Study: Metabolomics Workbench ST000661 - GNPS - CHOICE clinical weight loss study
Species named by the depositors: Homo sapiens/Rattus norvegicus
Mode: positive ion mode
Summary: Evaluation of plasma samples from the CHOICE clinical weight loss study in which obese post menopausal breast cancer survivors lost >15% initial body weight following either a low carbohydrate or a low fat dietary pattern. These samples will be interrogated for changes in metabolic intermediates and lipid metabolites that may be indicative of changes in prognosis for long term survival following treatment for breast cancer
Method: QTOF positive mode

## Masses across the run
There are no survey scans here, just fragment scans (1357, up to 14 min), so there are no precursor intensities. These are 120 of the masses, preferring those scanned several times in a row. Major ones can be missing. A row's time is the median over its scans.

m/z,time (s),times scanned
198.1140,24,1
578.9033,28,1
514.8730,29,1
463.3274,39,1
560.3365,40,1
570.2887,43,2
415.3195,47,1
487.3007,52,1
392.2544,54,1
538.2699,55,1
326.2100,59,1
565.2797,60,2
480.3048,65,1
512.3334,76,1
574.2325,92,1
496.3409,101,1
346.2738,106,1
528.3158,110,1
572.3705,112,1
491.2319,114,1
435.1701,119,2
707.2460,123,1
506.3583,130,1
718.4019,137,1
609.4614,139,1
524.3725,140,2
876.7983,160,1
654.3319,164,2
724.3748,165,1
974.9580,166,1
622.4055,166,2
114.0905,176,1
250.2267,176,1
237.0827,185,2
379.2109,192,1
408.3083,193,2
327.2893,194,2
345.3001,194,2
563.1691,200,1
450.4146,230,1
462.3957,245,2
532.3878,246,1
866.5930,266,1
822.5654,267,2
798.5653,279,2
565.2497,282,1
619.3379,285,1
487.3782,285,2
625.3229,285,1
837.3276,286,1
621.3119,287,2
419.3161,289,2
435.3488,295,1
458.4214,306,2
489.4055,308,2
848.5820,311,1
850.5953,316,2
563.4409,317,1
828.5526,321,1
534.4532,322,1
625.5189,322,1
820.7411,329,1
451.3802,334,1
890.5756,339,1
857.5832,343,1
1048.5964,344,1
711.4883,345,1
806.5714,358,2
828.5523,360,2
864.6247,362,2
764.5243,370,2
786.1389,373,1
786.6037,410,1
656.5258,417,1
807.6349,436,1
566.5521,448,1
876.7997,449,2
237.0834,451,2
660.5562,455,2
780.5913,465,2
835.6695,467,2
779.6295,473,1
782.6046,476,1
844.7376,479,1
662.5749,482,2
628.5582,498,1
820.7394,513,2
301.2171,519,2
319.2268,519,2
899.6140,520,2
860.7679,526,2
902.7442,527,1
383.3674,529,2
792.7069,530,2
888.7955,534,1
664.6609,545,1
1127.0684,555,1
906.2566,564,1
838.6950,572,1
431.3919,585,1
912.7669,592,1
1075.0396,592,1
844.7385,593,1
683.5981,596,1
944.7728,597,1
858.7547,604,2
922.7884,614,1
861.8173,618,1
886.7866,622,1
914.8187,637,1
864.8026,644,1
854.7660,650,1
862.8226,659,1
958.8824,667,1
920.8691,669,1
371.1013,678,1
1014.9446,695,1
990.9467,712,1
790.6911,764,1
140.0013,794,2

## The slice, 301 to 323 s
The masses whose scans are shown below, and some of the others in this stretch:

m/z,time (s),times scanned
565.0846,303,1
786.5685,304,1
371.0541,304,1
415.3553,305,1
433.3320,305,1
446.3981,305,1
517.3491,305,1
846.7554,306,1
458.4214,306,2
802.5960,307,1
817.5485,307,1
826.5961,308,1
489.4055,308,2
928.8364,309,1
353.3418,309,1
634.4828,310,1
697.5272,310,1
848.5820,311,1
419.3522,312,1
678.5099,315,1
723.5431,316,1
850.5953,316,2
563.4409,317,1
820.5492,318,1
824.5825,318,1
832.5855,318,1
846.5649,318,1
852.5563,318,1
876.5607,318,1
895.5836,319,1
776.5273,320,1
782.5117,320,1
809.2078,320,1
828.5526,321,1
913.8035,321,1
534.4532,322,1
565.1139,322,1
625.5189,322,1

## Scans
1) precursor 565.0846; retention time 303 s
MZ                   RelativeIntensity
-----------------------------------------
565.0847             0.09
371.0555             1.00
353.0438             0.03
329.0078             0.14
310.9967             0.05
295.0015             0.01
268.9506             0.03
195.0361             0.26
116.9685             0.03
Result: Formula candidates: C27H22N2O8PS+ 0.13.

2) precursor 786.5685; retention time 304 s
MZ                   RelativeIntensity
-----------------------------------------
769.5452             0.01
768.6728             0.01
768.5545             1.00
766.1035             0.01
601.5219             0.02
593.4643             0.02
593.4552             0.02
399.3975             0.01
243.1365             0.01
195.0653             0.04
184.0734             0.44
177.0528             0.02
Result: Tentative composition C43H81NO9P+.
Assigned peaks: 184.0734 = C5H15NO4P+ | 195.0653 = C10H11O4+ | 768.5545 = C43H79NO8P+ (loss of H2O)

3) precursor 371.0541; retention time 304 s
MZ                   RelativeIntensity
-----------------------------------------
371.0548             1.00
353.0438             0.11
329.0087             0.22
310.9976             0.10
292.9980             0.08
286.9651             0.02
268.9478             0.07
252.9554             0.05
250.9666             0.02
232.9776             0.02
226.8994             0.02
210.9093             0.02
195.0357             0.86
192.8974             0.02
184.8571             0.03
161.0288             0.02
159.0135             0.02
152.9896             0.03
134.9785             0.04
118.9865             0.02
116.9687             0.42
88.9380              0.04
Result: Reads as metal adduct ion.

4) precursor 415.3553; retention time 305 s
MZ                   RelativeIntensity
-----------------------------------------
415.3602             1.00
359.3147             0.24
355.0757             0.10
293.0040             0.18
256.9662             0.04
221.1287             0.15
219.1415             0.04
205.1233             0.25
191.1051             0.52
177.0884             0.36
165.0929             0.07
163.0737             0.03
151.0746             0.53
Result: Tentative composition C28H47O2+. A better scan would help confirm this.

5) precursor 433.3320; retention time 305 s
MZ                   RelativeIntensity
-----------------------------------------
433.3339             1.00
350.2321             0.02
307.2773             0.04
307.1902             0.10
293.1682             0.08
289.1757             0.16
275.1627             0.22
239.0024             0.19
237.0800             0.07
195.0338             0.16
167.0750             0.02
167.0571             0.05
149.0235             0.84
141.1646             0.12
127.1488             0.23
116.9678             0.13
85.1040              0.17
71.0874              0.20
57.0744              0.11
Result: Ion formula C27H45O4+; adduct and structure open. A better scan would help confirm this.

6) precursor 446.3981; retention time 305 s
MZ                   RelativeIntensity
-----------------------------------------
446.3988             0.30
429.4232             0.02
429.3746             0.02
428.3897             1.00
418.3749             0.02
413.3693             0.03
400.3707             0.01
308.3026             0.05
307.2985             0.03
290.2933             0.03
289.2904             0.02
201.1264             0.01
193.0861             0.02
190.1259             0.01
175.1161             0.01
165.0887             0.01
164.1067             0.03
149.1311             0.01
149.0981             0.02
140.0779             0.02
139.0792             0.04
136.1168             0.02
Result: Tentative composition C29H52NO2+.
Candidates for C29H51NO2 [M+H]+, with the chance of each: Cc1c(C)c2c(c(C)c1NO)CCC(C)(CCCC(C)CCCC(C)CCCC(C)C)O2, p=0.10 | Cc1c(N)c(C)c2c(c1CO)OC(C)(CCCC(C)CCCC(C)CCCC(C)C)CC2 (in silico), p=0.04 | none of these, p=0.86
Assigned peaks: 428.3897 = C29H50NO+ (loss of H2O) | 446.3988 = precursor

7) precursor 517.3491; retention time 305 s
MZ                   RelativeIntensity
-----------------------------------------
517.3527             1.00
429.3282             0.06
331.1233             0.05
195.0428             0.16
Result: C29H50NaO6+; most likely C29H50O6 as [M+Na]+. No structure assigned. This ion alone may not settle the call.

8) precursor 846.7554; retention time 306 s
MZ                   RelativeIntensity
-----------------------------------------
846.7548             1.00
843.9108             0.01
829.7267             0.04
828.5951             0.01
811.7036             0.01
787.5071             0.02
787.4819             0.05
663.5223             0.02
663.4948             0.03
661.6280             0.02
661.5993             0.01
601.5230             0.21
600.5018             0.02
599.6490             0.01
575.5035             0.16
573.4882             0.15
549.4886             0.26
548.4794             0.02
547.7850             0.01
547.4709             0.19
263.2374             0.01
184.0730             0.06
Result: Level 3: TG 50:3 | C53H96O6 | [M+NH4]+.
Assigned peaks: 263.2374 = C18H31O+ | 547.4709 = C35H63O4+ | 549.4886 = C35H65O4+ | 573.4882 = C37H65O4+ | 575.5035 = C37H67O4+ | 601.5230 = C39H69O4+ | 829.7267 = C53H97O6+ (loss of NH3) | 846.7548 = precursor

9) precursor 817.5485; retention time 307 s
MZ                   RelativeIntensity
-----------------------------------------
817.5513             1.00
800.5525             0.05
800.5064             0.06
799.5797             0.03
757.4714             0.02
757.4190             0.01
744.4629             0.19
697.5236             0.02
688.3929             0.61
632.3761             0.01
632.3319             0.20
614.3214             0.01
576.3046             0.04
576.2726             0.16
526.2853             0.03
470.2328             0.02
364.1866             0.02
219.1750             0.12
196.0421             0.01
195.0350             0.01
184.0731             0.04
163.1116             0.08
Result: Tentative composition C48H73N4O7+. A better scan would help confirm this.
Assigned peaks: 163.1116 = C11H15O+ | 219.1750 = C15H23O+ | 576.2726 = C32H38N3O7+ | 576.3046 = C33H42N3O6+ | 632.3319 = C36H46N3O7+ (loss of C12H27N) | 744.4629 = C44H62N3O7+ (loss of C4H11N) | 817.5513 = precursor

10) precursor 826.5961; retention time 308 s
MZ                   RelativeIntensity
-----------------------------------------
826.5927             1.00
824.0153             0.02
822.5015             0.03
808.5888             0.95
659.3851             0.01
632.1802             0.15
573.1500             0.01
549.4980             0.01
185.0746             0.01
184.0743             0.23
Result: C46H85NO9P+; most likely C46H84NO9P as [M+H]+. No structure assigned.
Assigned peaks: 184.0743 = C5H15NO4P+ | 808.5888 = C46H83NO8P+ (loss of H2O) | 826.5927 = precursor

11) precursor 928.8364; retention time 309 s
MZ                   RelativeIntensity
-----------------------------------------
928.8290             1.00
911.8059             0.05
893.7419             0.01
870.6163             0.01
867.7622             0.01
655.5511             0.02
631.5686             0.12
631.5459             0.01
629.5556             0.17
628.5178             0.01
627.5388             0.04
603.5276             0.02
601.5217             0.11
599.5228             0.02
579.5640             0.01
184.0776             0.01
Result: Level 3: TG 56:4 | C59H106O6 | [M+NH4]+.
Assigned peaks: 184.0776 = C12H10NO+ | 599.5228 = C36H71O6+ | 601.5217 = C39H69O4+ | 627.5388 = C41H71O4+ | 629.5556 = C41H73O4+ | 631.5686 = C41H75O4+ | 655.5511 = C42H73NO4+• | 911.8059 = C59H107O6+ (loss of NH3) | 928.8290 = precursor

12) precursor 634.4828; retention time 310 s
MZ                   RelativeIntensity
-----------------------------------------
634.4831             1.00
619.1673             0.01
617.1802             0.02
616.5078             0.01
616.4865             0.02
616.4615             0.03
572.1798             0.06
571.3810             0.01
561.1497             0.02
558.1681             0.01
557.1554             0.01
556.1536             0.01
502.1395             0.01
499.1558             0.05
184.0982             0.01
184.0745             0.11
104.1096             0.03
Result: Ion formula C34H69NO7P+; adduct and structure open. A better scan would help confirm this.

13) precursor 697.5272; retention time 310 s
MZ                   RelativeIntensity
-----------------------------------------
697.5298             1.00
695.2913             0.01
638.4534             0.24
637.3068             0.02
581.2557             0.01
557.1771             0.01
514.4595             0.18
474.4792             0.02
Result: Lipid SM 32:1;O2 (C37H75N2O6P, [M+Na]+); chains and positions are not fixed.
Assigned peaks: 514.4595 = C32H61NNaO2+ (loss of C5H14NO4P) | 638.4534 = C34H66NNaO6P+ (loss of C3H9N) | 697.5298 = precursor

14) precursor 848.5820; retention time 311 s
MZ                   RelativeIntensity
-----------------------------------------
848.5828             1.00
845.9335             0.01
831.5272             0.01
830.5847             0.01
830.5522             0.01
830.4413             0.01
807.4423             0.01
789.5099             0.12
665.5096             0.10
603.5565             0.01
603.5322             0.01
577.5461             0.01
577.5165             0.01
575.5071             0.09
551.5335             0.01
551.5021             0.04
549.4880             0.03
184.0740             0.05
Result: Elutes with scan 10, and together they fit one molecule, C46H84NO9P, as [M+H]+ there and [M+Na]+ here. Tentatively the lipid PC 38:4;O (C46H84NO9P, [M+Na]+). A better scan would help confirm this.
Assigned peaks: 603.5565 = C36H75O6+ | 789.5099 = C43H75NaO9P+ (loss of C3H9N) | 848.5828 = precursor

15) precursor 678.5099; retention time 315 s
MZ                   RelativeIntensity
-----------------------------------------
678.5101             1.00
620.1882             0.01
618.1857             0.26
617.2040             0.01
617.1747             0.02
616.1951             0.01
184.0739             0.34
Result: [M+H]+ of PC 28:0, C36H72NO8P (rule-based lipid annotation).
Assigned peaks: 184.0739 = C5H15NO4P+ | 678.5101 = precursor

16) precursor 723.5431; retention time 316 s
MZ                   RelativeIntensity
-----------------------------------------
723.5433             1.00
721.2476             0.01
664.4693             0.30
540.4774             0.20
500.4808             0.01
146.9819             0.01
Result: C39H77N2NaO6P+; most likely C39H77N2O6P as [M+Na]+. No structure assigned.
Assigned peaks: 664.4693 = C36H68NNaO6P+ (loss of C3H9N) | 723.5433 = precursor

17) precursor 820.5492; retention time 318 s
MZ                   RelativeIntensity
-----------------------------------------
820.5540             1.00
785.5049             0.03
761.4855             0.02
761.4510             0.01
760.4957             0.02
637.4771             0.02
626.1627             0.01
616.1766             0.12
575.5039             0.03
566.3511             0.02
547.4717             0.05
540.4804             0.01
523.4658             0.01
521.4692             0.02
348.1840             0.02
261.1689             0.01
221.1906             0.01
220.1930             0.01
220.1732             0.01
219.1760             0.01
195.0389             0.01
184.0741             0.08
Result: Tentative composition C46H79NO9P+.
Assigned peaks: 184.0741 = C5H15NO4P+ | 219.1760 = C15H23O+ | 220.1930 = C11H26NO3+ | 221.1906 = C15H25O+ | 261.1689 = C13H25O5+ | 348.1840 = C19H26NO5+ | 521.4692 = C30H66O4P+ | 540.4804 = C36H62NO2+ | 547.4717 = C35H63O4+ | 566.3511 = C27H53NO9P+ | 575.5039 = C37H67O4+ | 637.4771 = C41H66O3P+ (loss of C5H13NO6) | 760.4957 = C43H71NO8P+ (loss of C3H8O) | 820.5540 = precursor

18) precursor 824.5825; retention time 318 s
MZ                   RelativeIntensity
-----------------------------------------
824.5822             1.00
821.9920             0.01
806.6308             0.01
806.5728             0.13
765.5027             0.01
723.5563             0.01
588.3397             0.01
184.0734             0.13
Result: Likely the lipid PC 38:5;O (C46H82NO9P, [M+H]+).
Assigned peaks: 184.0734 = C5H15NO4P+ | 806.5728 = C46H81NO8P+ (loss of H2O) | 824.5822 = precursor

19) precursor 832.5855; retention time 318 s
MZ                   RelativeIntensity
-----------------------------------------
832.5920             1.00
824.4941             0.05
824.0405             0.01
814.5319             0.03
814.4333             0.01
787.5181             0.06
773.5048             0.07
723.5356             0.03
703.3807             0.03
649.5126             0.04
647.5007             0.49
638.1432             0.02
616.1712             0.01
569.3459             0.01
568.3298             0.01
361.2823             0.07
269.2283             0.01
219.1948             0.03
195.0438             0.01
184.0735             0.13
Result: C48H83NO8P+; most likely C48H82NO8P as [M+H]+. No structure assigned.
Assigned peaks: 184.0735 = C5H15NO4P+ | 219.1948 = C12H27O3+ | 647.5007 = C36H72O7P+ (loss of C12H11NO) | 723.5356 = C42H76O7P+ (loss of C6H7NO) | 832.5920 = precursor

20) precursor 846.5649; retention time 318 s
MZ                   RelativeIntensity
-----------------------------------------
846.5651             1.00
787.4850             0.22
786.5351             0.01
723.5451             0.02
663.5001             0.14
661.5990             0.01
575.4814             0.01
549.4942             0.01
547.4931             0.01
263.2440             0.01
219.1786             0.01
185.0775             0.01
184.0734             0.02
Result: Elutes with scan 18, and the two masses fit one molecule, C46H82NO9P, as [M+H]+ there and [M+Na]+ here. That would make the ion C46H82NNaO9P+.

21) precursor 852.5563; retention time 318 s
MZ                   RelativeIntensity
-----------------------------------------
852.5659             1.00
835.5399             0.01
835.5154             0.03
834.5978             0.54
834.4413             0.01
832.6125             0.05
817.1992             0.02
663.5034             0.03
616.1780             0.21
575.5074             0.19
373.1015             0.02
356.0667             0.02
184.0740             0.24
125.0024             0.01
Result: Ion formula C43H83NO13P+; adduct and structure open. A better scan would help confirm this.

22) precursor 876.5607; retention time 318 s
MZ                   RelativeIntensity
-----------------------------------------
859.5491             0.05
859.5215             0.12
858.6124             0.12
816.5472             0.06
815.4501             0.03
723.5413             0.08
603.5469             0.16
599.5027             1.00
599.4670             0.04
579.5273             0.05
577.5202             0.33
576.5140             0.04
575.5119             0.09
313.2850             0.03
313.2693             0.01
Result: Lipid: PI 36:4 (C45H79O13P, [M+NH4]+). Sum composition; the individual chains are not resolved.
Assigned peaks: 577.5202 = C37H69O4+ | 599.5027 = C39H67O4+ | 603.5469 = C36H76O4P+ | 723.5413 = C42H75O9+ (loss of C3H8NO4P)

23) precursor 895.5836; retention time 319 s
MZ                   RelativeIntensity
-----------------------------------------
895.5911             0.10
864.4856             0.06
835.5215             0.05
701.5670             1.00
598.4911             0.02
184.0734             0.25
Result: Likely the lipid PC 40:8;O3 (C48H80NO11P, [M+NH4]+).
Assigned peaks: 184.0734 = C5H15NO4P+ | 835.5215 = C45H76N2O10P+ (loss of C3H8O) | 895.5911 = precursor

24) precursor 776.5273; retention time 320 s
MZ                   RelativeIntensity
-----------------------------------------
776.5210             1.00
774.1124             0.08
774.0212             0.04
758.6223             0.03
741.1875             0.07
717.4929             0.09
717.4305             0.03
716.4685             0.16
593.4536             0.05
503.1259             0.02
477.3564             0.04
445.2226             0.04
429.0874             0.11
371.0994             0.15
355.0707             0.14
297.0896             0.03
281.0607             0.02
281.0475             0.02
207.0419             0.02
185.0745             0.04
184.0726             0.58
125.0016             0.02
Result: Tentative composition C42H76NNaO8P+. A better scan would help confirm this.
Assigned peaks: 716.4685 = C39H68NNaO7P+ (loss of C3H8O) | 717.4929 = C42H70O7P+ | 776.5210 = precursor

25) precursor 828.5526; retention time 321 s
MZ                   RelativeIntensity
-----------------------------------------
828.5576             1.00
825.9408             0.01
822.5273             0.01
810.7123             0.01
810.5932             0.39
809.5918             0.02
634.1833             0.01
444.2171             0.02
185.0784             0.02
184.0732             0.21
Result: Level 3: PC 40:9 | C48H78NO8P | [M+H]+.
Assigned peaks: 184.0732 = C5H15NO4P+ | 828.5576 = precursor

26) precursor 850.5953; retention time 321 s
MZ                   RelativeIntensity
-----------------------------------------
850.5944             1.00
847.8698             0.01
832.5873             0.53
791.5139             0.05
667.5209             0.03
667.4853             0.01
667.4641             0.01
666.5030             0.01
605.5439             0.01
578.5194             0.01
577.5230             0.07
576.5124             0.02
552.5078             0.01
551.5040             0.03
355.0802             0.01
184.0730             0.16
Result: Likely the lipid PC 40:6;O (C48H84NO9P, [M+H]+).
Assigned peaks: 184.0730 = C5H15NO4P+ | 551.5040 = C35H67O4+ | 577.5230 = C37H69O4+ | 832.5873 = C48H83NO8P+ (loss of H2O) | 850.5944 = precursor

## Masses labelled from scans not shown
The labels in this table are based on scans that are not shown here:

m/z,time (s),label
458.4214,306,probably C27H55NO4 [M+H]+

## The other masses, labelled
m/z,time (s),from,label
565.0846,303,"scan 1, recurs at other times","not assigned (perhaps background, or a peak's tail)"
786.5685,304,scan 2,tentatively C43H81NO9P+
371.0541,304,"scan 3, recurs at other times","probably a metal adduct ion (perhaps background, or a peak's tail)"
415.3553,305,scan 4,tentatively C28H47O2+
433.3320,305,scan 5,probably C27H45O4+
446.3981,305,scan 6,tentatively C29H52NO2+
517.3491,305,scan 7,probably C29H50O6 [M+Na]+
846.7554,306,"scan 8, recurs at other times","TG 50:3, C53H96O6 [M+NH4]+ (perhaps background, or a peak's tail)"
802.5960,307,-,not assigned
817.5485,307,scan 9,tentatively C48H73N4O7+
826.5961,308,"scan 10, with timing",probably [M+H]+ of the molecule that gives 848.5820 (tentatively PC 38:4;O)
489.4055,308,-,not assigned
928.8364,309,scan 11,"TG 56:4, C59H106O6 [M+NH4]+"
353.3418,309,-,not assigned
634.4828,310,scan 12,probably C34H69NO7P+
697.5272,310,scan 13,"SM 32:1;O2, C37H75N2O6P [M+Na]+"
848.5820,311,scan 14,"tentatively PC 38:4;O, C46H84NO9P [M+Na]+"
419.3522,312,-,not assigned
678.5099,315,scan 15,"PC 28:0, C36H72NO8P [M+H]+"
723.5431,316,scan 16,probably C39H77N2O6P [M+Na]+
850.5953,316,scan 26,"likely PC 40:6;O, C48H84NO9P [M+H]+"
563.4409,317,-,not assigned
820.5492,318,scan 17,tentatively C46H79NO9P+
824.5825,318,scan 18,"likely PC 38:5;O, C46H82NO9P [M+H]+"
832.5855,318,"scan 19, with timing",probably [M+H-H2O]+ of the molecule that gives 850.5953 (likely PC 40:6;O)
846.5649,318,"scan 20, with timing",probably [M+Na]+ of the molecule that gives 824.5825 (likely PC 38:5;O)
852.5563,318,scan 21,probably C43H83NO13P+
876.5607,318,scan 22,"PI 36:4, C45H79O13P [M+NH4]+"
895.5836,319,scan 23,"likely PC 40:8;O3, C48H80NO11P [M+NH4]+"
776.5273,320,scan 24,tentatively C42H76NNaO8P+
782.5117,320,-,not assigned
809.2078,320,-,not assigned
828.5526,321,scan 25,"PC 40:9, C48H78NO8P [M+H]+"
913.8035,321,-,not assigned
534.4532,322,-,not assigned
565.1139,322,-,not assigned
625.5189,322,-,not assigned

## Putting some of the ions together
- At 311 s, 2 masses probably come from one molecule, tentatively PC 38:4;O (C46H84NO9P): 848.5820 [M+Na]+ and 826.5961 [M+H]+.
- At 316 s, 2 masses probably come from one molecule, likely PC 40:6;O (C48H84NO9P): 850.5953 [M+H]+ and 832.5855 [M+H-H2O]+.
- At 318 s, 2 masses probably come from one molecule, likely PC 38:5;O (C46H82NO9P): 824.5825 [M+H]+ and 846.5649 [M+Na]+.